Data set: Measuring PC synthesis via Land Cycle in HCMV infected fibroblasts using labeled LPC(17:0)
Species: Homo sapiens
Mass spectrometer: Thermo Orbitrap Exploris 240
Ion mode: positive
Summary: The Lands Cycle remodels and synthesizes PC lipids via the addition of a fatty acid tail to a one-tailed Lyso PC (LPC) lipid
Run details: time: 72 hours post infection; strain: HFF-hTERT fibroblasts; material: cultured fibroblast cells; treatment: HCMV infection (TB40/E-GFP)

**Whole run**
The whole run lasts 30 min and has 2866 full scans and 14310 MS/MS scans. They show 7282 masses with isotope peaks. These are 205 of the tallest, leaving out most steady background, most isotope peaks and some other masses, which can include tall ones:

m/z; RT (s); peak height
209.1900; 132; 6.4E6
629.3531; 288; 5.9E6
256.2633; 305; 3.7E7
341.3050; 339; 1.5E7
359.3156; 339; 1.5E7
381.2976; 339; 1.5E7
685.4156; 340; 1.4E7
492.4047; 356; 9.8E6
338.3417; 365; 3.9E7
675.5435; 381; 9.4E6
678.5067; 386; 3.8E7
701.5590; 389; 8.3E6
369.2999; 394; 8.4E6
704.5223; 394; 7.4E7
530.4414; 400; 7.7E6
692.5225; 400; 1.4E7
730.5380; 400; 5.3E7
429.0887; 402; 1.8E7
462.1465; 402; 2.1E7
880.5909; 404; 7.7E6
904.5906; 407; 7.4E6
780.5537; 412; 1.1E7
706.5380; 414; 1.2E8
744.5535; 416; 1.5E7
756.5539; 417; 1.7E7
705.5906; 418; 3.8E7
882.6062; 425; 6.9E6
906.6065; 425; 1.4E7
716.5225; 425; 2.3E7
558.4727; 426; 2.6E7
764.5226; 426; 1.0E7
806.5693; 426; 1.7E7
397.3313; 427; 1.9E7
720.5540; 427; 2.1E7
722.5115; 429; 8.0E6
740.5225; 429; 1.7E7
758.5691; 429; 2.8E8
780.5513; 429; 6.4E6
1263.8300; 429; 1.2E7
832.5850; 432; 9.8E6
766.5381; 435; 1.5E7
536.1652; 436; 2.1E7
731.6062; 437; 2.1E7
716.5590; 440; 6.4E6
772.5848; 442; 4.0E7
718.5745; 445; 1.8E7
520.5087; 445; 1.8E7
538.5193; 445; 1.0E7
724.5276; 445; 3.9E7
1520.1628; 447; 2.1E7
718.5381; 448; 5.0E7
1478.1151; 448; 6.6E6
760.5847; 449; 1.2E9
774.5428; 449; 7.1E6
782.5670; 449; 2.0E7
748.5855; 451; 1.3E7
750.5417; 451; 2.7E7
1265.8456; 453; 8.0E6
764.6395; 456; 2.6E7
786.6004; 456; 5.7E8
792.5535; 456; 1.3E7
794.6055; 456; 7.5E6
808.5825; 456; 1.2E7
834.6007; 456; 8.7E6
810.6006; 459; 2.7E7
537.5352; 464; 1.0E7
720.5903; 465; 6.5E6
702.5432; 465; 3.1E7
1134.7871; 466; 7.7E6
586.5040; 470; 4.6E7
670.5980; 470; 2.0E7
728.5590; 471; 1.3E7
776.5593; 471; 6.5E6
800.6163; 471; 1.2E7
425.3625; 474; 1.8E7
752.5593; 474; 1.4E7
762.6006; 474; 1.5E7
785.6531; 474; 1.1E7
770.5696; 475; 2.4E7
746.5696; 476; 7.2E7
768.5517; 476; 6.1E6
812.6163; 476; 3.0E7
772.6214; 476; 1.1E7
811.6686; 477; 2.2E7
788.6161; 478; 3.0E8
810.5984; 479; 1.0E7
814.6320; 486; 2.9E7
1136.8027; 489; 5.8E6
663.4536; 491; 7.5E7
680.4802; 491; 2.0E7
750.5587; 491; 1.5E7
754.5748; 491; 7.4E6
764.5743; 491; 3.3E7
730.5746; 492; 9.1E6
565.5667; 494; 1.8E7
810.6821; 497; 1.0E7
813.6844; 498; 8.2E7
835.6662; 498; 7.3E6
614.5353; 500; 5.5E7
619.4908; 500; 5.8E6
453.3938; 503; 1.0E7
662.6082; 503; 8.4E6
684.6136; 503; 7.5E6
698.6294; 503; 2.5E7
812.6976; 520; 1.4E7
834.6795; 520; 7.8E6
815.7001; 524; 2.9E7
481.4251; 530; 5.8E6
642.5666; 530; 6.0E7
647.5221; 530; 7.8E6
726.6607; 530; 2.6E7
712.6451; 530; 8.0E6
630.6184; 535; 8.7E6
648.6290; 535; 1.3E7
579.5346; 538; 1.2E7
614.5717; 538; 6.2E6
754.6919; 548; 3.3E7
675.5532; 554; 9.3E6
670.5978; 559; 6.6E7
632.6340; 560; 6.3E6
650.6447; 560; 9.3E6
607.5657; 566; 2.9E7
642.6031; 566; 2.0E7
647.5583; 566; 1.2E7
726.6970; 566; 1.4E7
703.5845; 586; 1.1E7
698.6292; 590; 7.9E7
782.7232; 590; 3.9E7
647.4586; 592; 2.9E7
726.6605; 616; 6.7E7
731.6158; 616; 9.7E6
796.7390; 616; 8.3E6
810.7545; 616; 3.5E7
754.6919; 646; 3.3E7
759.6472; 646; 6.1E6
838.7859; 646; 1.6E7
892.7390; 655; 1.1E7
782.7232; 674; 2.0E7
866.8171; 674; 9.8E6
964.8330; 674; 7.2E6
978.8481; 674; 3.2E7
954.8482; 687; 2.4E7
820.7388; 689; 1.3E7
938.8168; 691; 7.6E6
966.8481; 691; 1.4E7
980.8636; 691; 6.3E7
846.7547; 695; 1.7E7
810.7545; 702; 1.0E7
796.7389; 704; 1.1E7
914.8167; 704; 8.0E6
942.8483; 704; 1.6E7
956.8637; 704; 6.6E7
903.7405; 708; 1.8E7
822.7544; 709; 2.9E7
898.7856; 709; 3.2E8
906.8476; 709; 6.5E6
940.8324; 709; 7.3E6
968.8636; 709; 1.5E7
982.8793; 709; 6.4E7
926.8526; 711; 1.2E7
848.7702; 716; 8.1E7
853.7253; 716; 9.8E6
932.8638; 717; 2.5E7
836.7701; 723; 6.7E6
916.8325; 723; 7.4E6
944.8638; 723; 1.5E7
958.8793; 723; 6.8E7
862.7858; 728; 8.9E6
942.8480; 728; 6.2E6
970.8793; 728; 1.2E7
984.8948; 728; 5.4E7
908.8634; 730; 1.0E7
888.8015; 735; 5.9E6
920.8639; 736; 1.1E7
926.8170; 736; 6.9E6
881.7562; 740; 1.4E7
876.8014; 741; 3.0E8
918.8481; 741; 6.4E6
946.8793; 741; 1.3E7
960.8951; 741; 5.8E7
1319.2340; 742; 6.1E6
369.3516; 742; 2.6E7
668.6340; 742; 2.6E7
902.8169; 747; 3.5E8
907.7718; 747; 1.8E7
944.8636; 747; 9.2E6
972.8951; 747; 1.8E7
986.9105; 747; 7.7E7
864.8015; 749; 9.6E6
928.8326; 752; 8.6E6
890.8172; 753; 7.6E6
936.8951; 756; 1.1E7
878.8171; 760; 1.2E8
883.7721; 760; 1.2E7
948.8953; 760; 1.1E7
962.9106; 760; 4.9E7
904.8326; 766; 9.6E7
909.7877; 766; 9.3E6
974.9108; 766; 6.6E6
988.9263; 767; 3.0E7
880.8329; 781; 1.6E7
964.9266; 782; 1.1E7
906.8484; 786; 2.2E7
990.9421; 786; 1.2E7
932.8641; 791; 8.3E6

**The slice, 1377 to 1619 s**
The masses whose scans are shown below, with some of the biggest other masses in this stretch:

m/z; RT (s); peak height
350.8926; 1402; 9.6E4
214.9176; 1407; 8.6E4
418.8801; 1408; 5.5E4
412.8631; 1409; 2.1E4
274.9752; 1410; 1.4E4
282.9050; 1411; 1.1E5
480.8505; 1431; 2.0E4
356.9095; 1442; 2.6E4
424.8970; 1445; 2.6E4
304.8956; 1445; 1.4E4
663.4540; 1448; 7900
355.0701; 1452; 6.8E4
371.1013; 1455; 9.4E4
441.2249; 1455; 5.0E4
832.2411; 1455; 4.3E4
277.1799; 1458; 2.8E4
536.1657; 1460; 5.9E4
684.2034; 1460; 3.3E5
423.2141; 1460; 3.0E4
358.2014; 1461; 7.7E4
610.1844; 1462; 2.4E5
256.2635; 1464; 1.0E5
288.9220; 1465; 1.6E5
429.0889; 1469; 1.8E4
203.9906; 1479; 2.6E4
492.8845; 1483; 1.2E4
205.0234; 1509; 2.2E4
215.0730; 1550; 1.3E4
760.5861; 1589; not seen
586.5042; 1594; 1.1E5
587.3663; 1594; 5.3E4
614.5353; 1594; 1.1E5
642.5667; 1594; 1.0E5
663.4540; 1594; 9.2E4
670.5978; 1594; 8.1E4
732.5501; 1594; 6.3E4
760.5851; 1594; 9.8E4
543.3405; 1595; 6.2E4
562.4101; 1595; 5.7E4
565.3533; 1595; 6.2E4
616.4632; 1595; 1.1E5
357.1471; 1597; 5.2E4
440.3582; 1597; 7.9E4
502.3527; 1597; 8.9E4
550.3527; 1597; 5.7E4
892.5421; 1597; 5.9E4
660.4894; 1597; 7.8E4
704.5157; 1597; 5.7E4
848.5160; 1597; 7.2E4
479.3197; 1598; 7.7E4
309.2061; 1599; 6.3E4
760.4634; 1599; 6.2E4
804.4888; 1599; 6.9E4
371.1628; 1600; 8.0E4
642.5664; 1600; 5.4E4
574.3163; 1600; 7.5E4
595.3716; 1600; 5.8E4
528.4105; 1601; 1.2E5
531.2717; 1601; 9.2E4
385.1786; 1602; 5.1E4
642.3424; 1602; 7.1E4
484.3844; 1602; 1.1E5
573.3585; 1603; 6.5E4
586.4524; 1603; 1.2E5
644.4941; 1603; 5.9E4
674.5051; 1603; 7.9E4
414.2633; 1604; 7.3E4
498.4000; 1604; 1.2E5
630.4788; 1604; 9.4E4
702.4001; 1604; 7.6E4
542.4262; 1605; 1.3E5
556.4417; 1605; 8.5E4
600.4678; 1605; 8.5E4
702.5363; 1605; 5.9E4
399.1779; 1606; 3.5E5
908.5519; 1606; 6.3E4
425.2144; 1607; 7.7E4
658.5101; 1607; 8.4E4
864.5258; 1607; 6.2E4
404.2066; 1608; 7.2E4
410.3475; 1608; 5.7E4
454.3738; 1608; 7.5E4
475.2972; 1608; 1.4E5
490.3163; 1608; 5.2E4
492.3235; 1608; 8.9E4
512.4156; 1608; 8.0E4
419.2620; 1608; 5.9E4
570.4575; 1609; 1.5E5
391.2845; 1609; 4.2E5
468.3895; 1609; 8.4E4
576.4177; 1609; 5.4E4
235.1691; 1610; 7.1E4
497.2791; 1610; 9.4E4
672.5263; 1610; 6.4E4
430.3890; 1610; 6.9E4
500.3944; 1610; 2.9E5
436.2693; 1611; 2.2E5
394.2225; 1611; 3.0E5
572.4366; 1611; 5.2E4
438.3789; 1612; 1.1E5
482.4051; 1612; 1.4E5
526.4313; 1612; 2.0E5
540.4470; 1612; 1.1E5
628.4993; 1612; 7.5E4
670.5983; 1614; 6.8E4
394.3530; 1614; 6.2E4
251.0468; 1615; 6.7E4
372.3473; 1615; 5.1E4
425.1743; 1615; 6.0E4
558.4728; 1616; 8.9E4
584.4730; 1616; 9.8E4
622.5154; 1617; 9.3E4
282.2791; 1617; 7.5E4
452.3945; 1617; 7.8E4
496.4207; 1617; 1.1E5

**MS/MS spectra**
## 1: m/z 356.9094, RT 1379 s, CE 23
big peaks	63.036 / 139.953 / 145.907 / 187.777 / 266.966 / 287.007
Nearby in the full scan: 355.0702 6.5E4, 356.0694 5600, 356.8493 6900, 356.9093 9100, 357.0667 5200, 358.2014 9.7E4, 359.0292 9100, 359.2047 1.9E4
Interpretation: Likely inorganic or metal-containing ion. Confidence 0.65. The spectrum may be mixed.

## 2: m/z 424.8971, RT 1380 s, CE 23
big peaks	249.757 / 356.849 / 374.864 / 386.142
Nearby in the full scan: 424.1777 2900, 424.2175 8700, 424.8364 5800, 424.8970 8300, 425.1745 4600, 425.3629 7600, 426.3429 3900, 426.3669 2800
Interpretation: Likely inorganic or metal-containing ion. Confidence 0.65. The spectrum may be mixed.

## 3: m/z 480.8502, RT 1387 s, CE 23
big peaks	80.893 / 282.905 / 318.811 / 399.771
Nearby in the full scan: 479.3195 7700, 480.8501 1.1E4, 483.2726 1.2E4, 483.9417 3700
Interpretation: Likely inorganic or metal-containing ion. Confidence 0.65.

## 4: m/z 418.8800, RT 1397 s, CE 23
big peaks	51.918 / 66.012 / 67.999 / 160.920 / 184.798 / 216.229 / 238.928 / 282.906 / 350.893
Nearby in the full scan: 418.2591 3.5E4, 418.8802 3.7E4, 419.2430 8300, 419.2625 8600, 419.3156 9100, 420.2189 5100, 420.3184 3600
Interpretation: Likely inorganic or metal-containing ion. Confidence 0.65. The spectrum may be mixed.

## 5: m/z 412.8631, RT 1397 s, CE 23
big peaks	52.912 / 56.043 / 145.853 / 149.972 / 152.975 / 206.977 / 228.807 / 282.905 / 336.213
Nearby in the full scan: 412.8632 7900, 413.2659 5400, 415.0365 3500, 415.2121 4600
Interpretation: Likely inorganic or metal-containing ion. Confidence 0.65.

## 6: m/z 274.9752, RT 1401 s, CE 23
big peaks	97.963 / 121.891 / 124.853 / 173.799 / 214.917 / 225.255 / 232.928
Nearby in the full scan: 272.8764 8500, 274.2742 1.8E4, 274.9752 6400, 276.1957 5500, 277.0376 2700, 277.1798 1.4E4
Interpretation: Likely inorganic or metal-containing ion. Confidence 0.65.

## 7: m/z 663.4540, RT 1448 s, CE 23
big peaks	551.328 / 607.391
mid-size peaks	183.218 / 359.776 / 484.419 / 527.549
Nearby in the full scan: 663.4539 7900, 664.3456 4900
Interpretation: Likely Tris(2,4-di-tert-butylphenyl)phosphate, CC(C)(C)c1ccc(OP(=O)(Oc2ccc(C(C)(C)C)cc2C(C)(C)C)Oc2ccc(C(C)(C)C)cc2C(C)(C)C)c(C(C)(C)C)c1 or a close isomer (C42H63O4P, [M+H]+). Confidence 0.74. Class: Organic phosphoric acids and derivatives.
Assigned peaks: 607.391 C38H56O4P+ (C4H8 lost); 551.328 C34H48O4P+ (C8H16 lost)
Candidates for C42H63O4P [M+H]+, with the chance of each: 49% Tris(2,4-di-tert-butylphenyl)phosphate, CC(C)(C)c1ccc(OP(=O)(Oc2ccc(C(C)(C)C)cc2C(C)(C)C)Oc2ccc(C(C)(C)C)cc2C(C)(C)C)c(C(C)(C)C)c1; 51% none of these

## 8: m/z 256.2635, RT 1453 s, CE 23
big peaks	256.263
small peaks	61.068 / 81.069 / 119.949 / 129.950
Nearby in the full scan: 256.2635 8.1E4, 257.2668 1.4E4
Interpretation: Best ion formula, uncertain: C16H34NO+.

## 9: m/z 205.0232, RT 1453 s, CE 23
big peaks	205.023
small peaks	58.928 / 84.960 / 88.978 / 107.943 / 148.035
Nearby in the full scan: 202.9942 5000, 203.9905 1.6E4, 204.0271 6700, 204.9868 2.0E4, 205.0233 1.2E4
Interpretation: Likely inorganic or metal-containing ion. Confidence 0.65. The spectrum may be mixed.

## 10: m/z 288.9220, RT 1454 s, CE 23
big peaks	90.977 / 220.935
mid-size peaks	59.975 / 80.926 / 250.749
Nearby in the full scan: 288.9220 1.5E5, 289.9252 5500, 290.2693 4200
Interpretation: Likely inorganic or metal-containing ion. Confidence 0.65.

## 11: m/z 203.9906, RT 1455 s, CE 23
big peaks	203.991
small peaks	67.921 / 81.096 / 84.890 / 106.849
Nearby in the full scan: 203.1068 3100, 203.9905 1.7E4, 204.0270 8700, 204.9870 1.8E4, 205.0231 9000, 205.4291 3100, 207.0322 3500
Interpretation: Likely inorganic or metal-containing ion. Confidence 0.65.

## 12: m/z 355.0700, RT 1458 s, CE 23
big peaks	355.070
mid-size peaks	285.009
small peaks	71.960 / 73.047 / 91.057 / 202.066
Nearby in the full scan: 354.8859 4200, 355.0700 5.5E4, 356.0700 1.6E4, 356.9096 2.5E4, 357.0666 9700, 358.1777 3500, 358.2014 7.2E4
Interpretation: Likely siloxane background ion. A better scan would help confirm this. Confidence 0.93.

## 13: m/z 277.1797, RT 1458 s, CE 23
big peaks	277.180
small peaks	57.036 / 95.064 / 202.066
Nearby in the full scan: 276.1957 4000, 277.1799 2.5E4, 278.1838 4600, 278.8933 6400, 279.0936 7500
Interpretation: Best ion formula, uncertain: C17H25O3+. A better scan would help confirm this.

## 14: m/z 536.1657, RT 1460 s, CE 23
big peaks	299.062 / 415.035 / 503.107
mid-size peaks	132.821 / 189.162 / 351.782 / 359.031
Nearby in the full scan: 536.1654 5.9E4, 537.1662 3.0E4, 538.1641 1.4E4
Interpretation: Likely siloxane background ion. Confidence 0.95.

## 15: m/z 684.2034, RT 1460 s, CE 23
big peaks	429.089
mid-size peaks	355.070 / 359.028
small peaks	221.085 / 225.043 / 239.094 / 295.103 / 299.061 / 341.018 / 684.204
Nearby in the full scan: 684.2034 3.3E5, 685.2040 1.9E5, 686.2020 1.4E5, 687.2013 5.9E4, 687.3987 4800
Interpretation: Likely siloxane background ion. Confidence 0.95.

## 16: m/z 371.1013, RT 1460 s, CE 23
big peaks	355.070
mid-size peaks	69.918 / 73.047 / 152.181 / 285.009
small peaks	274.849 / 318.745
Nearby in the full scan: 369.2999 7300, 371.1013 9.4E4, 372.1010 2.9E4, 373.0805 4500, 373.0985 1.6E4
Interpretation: Likely siloxane background ion. Confidence 0.95.

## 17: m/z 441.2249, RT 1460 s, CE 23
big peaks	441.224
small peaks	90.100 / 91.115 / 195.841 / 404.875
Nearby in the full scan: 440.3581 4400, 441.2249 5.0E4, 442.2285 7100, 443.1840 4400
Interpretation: Best ion formula, uncertain: C24H34NaO6+. A better scan would help confirm this.

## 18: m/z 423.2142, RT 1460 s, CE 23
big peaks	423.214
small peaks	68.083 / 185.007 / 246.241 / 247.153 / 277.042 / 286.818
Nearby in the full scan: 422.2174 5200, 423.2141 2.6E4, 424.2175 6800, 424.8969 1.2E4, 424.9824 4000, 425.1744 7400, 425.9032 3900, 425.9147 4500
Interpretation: Best ion formula, uncertain: C24H32NaO5+. This ion alone may not settle the call.

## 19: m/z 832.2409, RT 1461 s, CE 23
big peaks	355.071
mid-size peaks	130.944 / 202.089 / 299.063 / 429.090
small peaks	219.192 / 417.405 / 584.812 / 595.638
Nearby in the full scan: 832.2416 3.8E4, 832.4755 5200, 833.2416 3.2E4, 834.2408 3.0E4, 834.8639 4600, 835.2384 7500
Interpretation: Likely siloxane background ion. A better scan would help confirm this. Confidence 0.93.

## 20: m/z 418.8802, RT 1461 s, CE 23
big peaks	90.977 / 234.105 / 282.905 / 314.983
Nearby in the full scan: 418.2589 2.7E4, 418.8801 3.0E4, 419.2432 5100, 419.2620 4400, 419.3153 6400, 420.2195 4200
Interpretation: Likely inorganic or metal-containing ion. Confidence 0.65. The spectrum may be mixed.

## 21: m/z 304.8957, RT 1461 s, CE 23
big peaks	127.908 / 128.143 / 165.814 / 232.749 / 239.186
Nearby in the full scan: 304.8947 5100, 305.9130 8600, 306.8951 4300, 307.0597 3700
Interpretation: Likely inorganic or metal-containing ion. Confidence 0.65.

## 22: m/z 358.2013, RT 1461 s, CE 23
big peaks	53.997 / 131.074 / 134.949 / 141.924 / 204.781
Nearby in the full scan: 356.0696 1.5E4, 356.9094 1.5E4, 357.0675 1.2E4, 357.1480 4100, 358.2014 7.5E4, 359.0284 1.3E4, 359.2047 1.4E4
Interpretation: Best ion formula, uncertain: C21H28NO4+.

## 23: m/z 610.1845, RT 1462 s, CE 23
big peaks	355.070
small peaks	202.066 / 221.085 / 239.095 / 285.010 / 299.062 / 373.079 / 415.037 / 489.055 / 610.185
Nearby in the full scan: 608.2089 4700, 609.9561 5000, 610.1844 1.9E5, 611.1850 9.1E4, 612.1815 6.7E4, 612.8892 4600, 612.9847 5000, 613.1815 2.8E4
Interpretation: Likely siloxane background ion. Confidence 0.95.

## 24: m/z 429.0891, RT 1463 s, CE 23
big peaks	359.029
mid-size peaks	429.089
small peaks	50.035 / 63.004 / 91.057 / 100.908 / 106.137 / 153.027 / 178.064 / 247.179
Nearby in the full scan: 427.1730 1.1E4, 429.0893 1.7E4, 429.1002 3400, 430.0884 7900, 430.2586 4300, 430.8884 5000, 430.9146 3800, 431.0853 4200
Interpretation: Likely siloxane background ion. A better scan would help confirm this. Confidence 0.93.

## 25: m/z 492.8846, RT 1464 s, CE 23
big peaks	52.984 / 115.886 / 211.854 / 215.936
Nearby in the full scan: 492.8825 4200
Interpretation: Likely inorganic or metal-containing ion. Confidence 0.65.

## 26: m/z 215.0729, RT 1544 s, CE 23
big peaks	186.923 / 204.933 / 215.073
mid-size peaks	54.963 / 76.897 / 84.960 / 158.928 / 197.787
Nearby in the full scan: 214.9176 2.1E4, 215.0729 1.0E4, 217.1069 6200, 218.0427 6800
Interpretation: Likely inorganic or metal-containing ion. Confidence 0.80. The spectrum may be mixed.

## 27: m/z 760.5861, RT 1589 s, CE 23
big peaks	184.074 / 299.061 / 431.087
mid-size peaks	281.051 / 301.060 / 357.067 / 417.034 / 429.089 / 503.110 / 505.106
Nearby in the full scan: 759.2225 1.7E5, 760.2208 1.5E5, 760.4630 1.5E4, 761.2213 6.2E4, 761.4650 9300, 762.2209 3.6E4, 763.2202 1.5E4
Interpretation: Lipid: PC 34:1 (C42H82NO8P, [M+H]+). Only the total of carbons and double bonds is known.
Assigned peaks: 184.074 C5H15NO4P+

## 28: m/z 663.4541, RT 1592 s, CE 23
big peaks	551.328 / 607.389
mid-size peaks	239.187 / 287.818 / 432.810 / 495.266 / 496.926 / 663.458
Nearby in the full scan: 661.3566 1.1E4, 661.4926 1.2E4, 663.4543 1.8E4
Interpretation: [M+H]+ of C42H63O4P; a weak lead is Tris(2,4-di-tert-butylphenyl)phosphate, CC(C)(C)c1ccc(OP(=O)(Oc2ccc(C(C)(C)C)cc2C(C)(C)C)Oc2ccc(C(C)(C)C)cc2C(C)(C)C)c(C(C)(C)C)c1 or something close to it. Confidence 0.62. Class: Organic phosphoric acids and derivatives.
Assigned peaks: 663.458 precursor; 607.389 C38H56O4P+ (C4H8 lost); 551.328 C34H48O4P+ (C8H16 lost); 495.266 C30H40O4P+ (C12H24 lost)
Candidates for C42H63O4P [M+H]+, with the chance of each: 15% Tris(2,4-di-tert-butylphenyl)phosphate, CC(C)(C)c1ccc(OP(=O)(Oc2ccc(C(C)(C)C)cc2C(C)(C)C)Oc2ccc(C(C)(C)C)cc2C(C)(C)C)c(C(C)(C)C)c1; 6% tris(3,4-ditert-butylphenyl) phosphate, CC(C)(C)c1ccc(OP(=O)(Oc2ccc(C(C)(C)C)c(C(C)(C)C)c2)Oc2ccc(C(C)(C)C)c(C(C)(C)C)c2)cc1C(C)(C)C; 5% tris(3,5-ditert-butylphenyl) phosphate, CC(C)(C)c1cc(OP(=O)(Oc2cc(C(C)(C)C)cc(C(C)(C)C)c2)Oc2cc(C(C)(C)C)cc(C(C)(C)C)c2)cc(C(C)(C)C)c1; 5% tris(2,6-ditert-butylphenyl) phosphate, CC(C)(C)c1cccc(C(C)(C)C)c1OP(=O)(Oc1c(C(C)(C)C)cccc1C(C)(C)C)Oc1c(C(C)(C)C)cccc1C(C)(C)C; 4% tris(2,5-ditert-butylphenyl) phosphate, CC(C)(C)c1ccc(C(C)(C)C)c(OP(=O)(Oc2cc(C(C)(C)C)ccc2C(C)(C)C)Oc2cc(C(C)(C)C)ccc2C(C)(C)C)c1; 65% none of these

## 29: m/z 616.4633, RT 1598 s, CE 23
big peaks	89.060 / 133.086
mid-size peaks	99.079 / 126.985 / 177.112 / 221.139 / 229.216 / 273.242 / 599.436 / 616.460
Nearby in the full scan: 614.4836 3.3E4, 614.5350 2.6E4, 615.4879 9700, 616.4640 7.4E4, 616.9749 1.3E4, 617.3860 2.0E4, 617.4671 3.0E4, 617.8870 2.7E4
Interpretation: Ion C30H66NO11+, likely [M+NH4]+ of C30H62O11; structure open. Confidence 0.94. Class: Organooxygen compounds.
Assigned peaks: 616.460 precursor; 599.436 C30H63O11+ (NH3 lost); 273.242 C16H33O3+; 229.216 C14H29O2+; 221.139 C10H21O5+; 177.112 C8H17O4+; 133.086 C6H13O3+; 89.060 C4H9O2+
Candidates for C30H62O11 [M+NH4]+, with the chance of each: 51% CCCCCCCCCCOCCOCCOCCOCCOCCOCCOCCOCCOCCOCCO; 49% none of these

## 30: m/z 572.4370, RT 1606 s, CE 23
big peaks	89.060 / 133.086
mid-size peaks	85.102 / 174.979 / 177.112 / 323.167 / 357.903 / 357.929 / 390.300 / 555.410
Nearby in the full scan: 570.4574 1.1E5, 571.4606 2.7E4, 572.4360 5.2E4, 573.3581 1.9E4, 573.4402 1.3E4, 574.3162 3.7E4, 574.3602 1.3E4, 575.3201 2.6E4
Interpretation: Ion C28H62NO10+, likely [M+NH4]+ of C28H58O10; structure open. Confidence 0.91.
Assigned peaks: 555.410 C28H59O10+ (NH3 lost); 177.112 C8H17O4+; 133.086 C6H13O3+; 89.060 C4H9O2+; 85.102 C6H13+
Candidates for C28H58O10 [M+NH4]+, with the chance of each: 28% CCCCCCCCCCOCCOCCOCCOCCOCCOCCOCCOCCOCCO; 5% CC(C)CCCCCCCOCCOCCOCCOCCOCCOCCOCCOCCOCCO; 67% none of these

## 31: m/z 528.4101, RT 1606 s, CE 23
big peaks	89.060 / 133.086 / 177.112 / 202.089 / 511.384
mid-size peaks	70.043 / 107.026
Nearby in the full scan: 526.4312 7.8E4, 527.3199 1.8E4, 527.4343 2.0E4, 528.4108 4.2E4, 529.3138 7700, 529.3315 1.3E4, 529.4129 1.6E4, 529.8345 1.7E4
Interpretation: Ion C26H58NO9+, likely [M+NH4]+ of C26H54O9; structure open. Confidence 0.76.
Assigned peaks: 511.384 C26H55O9+ (NH3 lost); 177.112 C8H17O4+; 133.086 C6H13O3+; 89.060 C4H9O2+
Candidates for C26H54O9 [M+NH4]+, with the chance of each: 45% CCCCCCCCCCOCCOCCOCCOCCOCCOCCOCCOCCO; 55% none of these

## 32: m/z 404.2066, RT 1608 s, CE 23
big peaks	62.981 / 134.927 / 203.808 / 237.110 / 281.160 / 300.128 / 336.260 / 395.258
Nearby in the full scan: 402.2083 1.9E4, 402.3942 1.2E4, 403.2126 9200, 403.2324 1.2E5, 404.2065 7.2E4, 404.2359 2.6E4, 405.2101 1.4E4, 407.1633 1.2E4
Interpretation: Best ion formula, uncertain: C22H30NO6+. A better scan would help confirm this. Some main peaks are unassigned, so the spectrum may be mixed.

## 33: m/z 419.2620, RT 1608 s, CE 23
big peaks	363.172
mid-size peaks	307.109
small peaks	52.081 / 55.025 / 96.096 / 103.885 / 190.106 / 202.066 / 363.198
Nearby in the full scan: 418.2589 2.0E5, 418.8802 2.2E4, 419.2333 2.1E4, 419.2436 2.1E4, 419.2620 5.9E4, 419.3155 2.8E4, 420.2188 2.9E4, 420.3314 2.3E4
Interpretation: Best ion formula, uncertain: C24H36NO5+. What was isolated is the M+1 isotope of that ion. The spectrum may be mixed.

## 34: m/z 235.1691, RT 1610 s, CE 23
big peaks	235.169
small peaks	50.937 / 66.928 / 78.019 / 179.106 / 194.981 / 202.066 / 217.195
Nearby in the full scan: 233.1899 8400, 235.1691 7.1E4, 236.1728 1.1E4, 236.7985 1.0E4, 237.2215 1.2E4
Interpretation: Best ion formula, uncertain: C15H23O2+. A better scan would help confirm this.

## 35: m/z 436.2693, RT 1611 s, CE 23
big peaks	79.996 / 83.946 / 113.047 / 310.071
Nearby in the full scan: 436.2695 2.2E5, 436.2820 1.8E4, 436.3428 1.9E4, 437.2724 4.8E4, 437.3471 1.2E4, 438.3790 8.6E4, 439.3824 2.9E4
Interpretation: Best ion formula, uncertain: C24H38NO6+. Some main peaks are unassigned, so the spectrum may be mixed.

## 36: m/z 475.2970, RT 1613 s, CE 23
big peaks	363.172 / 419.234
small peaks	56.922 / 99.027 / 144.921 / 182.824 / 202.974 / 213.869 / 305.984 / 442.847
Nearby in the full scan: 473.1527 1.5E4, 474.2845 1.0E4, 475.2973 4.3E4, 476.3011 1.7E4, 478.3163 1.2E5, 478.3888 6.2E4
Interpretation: Best ion formula, uncertain: C28H44O4P+. Confidence 0.51.
Assigned peaks: 419.234 C24H36O4P+ (C4H8 lost); 363.172 C20H28O4P+ (C8H16 lost)
Candidates for C28H43O4P [M+H]+, with the chance of each: 42% CC(C)(C)CC(C)(C)c1ccc(OP(=O)(O)Oc2ccc(C(C)(C)CC(C)(C)C)cc2)cc1; 58% none of these

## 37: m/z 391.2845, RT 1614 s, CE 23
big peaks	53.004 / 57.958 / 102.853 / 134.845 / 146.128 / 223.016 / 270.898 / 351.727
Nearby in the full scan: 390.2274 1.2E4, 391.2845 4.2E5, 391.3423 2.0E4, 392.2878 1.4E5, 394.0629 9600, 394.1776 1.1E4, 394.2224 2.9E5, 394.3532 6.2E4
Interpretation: Best ion formula, uncertain: C24H39O4+. A better scan would help confirm this. Some main peaks are unassigned, so the spectrum may be mixed.

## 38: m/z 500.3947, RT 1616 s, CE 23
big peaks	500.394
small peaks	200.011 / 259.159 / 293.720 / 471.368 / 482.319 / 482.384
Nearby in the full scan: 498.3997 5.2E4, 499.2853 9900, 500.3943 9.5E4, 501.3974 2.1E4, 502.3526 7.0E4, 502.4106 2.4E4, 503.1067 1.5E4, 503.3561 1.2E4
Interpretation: Best ion formula, uncertain: C28H54NO6+. Confidence 0.51.
Assigned peaks: 500.394 precursor; 482.384 C28H52NO5+ (H2O lost); 471.368 C27H51O6+ (CH3N lost)

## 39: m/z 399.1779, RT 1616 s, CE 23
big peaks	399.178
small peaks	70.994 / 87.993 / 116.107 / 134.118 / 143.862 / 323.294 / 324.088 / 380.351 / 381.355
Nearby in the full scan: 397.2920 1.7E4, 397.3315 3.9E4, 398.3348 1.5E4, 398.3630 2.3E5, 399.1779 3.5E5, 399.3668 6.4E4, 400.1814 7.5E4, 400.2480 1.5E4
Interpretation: No confident formula. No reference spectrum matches.

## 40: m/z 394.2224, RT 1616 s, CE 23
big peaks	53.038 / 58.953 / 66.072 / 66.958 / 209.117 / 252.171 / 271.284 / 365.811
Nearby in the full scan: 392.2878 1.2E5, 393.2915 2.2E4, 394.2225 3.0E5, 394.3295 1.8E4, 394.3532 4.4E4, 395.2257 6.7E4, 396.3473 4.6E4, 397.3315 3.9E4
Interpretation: Best ion formula, uncertain: C21H32NO6+.

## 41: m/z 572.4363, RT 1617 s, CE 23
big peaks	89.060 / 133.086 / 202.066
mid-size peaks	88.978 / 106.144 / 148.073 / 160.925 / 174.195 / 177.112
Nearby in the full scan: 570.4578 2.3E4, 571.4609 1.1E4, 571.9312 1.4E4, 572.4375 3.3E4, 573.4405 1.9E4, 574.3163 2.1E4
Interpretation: Ion C28H62NO10+, likely [M+NH4]+ of C28H58O10; structure open. Confidence 0.90. Class: Organooxygen compounds. A better scan would help confirm this.
Assigned peaks: 177.112 C8H17O4+; 133.086 C6H13O3+; 89.060 C4H9O2+
Candidates for C28H58O10 [M+NH4]+, with the chance of each: 37% CCCCCCCCCCOCCOCCOCCOCCOCCOCCOCCOCCOCCO; 3% CC(C)CCCCCCCOCCOCCOCCOCCOCCOCCOCCOCCOCCO; 60% none of these

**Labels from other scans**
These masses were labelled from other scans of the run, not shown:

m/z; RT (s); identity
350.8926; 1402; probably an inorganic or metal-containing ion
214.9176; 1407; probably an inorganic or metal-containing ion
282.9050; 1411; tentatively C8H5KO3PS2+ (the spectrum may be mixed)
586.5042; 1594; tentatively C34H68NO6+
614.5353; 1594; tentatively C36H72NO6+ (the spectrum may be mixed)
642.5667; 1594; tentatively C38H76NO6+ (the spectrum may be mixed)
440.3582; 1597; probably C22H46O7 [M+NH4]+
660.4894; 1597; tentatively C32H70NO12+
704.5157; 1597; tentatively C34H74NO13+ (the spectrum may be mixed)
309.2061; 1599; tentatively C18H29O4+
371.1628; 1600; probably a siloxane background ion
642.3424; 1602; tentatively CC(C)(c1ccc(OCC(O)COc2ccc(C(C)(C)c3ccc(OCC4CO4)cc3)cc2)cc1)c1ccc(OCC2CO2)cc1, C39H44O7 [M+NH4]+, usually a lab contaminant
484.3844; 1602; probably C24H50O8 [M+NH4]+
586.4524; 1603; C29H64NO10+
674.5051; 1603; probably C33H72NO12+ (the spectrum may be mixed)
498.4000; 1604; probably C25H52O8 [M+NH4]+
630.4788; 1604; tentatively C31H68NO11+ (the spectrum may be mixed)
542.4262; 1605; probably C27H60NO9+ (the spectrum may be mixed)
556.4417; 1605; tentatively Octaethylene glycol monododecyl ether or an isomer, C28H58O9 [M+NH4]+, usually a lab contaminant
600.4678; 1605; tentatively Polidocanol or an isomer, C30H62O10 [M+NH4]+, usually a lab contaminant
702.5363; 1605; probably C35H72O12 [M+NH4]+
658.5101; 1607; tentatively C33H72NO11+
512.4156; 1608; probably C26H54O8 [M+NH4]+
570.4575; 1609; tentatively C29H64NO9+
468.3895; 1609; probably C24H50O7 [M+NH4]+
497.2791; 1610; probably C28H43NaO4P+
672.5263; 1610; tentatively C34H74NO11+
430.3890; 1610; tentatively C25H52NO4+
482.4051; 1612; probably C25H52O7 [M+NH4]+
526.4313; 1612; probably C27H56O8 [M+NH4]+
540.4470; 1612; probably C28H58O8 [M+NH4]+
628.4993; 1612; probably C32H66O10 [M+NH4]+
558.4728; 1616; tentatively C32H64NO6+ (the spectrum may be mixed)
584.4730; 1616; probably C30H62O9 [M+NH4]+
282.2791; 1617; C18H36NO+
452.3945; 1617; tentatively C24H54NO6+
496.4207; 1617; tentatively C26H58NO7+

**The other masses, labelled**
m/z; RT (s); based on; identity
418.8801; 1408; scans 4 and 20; probably an inorganic or metal-containing ion
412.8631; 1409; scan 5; probably an inorganic or metal-containing ion
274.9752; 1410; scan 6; probably an inorganic or metal-containing ion
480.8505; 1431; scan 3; probably an inorganic or metal-containing ion
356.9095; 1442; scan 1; probably an inorganic or metal-containing ion
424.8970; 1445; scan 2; probably an inorganic or metal-containing ion
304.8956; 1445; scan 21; probably an inorganic or metal-containing ion
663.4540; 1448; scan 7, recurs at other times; likely Tris(2,4-di-tert-butylphenyl)phosphate or an isomer, C42H63O4P [M+H]+, usually a lab contaminant (perhaps background, or a peak's tail)
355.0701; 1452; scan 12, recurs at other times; probably a siloxane background ion (perhaps background, or a peak's tail)
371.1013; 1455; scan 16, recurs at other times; probably a siloxane background ion (perhaps background, or a peak's tail)
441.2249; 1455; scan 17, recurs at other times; tentatively C24H34NaO6+ (perhaps background, or a peak's tail)
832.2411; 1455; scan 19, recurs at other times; probably a siloxane background ion (perhaps background, or a peak's tail)
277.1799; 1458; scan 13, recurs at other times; tentatively C17H25O3+ (perhaps background, or a peak's tail)
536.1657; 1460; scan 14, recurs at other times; probably a siloxane background ion (perhaps background, or a peak's tail)
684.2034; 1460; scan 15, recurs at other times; probably a siloxane background ion (perhaps background, or a peak's tail)
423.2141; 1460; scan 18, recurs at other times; tentatively C24H32NaO5+ (perhaps background, or a peak's tail)
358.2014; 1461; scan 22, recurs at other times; tentatively C21H28NO4+ (perhaps background, or a peak's tail)
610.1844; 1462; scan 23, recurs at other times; probably a siloxane background ion (perhaps background, or a peak's tail)
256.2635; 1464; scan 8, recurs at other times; tentatively C16H34NO+ (perhaps background, or a peak's tail)
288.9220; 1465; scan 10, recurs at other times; probably an inorganic or metal-containing ion (perhaps background, or a peak's tail)
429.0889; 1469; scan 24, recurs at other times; probably a siloxane background ion (perhaps background, or a peak's tail)
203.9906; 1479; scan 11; probably an inorganic or metal-containing ion
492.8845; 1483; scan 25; probably an inorganic or metal-containing ion
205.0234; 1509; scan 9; probably an inorganic or metal-containing ion
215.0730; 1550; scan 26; probably an inorganic or metal-containing ion
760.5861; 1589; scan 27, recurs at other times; PC 34:1, C42H82NO8P [M+H]+ (not in the survey scan, so doubtful) (perhaps background, or a peak's tail)
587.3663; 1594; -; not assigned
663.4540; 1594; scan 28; tentatively Tris(2,4-di-tert-butylphenyl)phosphate or an isomer, C42H63O4P [M+H]+, usually a lab contaminant
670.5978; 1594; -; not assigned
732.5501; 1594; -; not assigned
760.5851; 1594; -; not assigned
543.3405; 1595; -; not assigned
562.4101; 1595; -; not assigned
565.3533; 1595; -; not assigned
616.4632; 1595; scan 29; probably C30H62O11 [M+NH4]+
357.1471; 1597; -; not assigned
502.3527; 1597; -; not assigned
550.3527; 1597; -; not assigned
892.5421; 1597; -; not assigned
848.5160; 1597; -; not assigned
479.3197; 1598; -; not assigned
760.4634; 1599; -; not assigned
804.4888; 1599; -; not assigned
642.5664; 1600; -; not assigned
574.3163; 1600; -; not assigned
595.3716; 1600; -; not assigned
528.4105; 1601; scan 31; probably C26H54O9 [M+NH4]+
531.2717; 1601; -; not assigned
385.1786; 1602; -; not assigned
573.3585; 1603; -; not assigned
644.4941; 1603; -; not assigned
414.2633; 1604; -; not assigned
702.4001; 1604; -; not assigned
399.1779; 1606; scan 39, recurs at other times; not assigned (perhaps background, or a peak's tail)
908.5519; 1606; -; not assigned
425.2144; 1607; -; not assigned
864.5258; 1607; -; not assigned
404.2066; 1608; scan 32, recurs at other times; tentatively C22H30NO6+ (the spectrum may be mixed) (perhaps background, or a peak's tail)
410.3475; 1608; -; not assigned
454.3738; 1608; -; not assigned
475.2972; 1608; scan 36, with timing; probably [M+H]+ of the molecule that gives 497.2791 (C28H43O4P)
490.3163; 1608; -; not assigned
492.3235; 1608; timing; probably [M+NH4]+ of the molecule that gives 497.2791 (C28H43O4P)
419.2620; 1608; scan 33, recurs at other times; perhaps an isotope peak of C24H36NO5+ (perhaps background, or a peak's tail)
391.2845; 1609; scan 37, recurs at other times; tentatively C24H39O4+ (the spectrum may be mixed) (perhaps background, or a peak's tail)
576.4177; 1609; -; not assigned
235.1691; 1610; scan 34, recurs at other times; tentatively C15H23O2+ (perhaps background, or a peak's tail)
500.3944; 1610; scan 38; tentatively C28H54NO6+
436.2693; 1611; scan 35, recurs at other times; tentatively C24H38NO6+ (the spectrum may be mixed) (perhaps background, or a peak's tail)
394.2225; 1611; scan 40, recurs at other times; tentatively C21H32NO6+ (perhaps background, or a peak's tail)
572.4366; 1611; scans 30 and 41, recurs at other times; probably C28H58O10 [M+NH4]+ (perhaps background, or a peak's tail)
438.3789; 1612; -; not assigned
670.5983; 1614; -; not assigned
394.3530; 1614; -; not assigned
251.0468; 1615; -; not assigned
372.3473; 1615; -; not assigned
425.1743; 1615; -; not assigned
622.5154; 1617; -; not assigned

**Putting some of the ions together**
- At 1610 s, 3 masses probably come from one molecule, C28H43O4P: 497.2791 [M+Na]+, 475.2972 [M+H]+ and 492.3235 [M+NH4]+.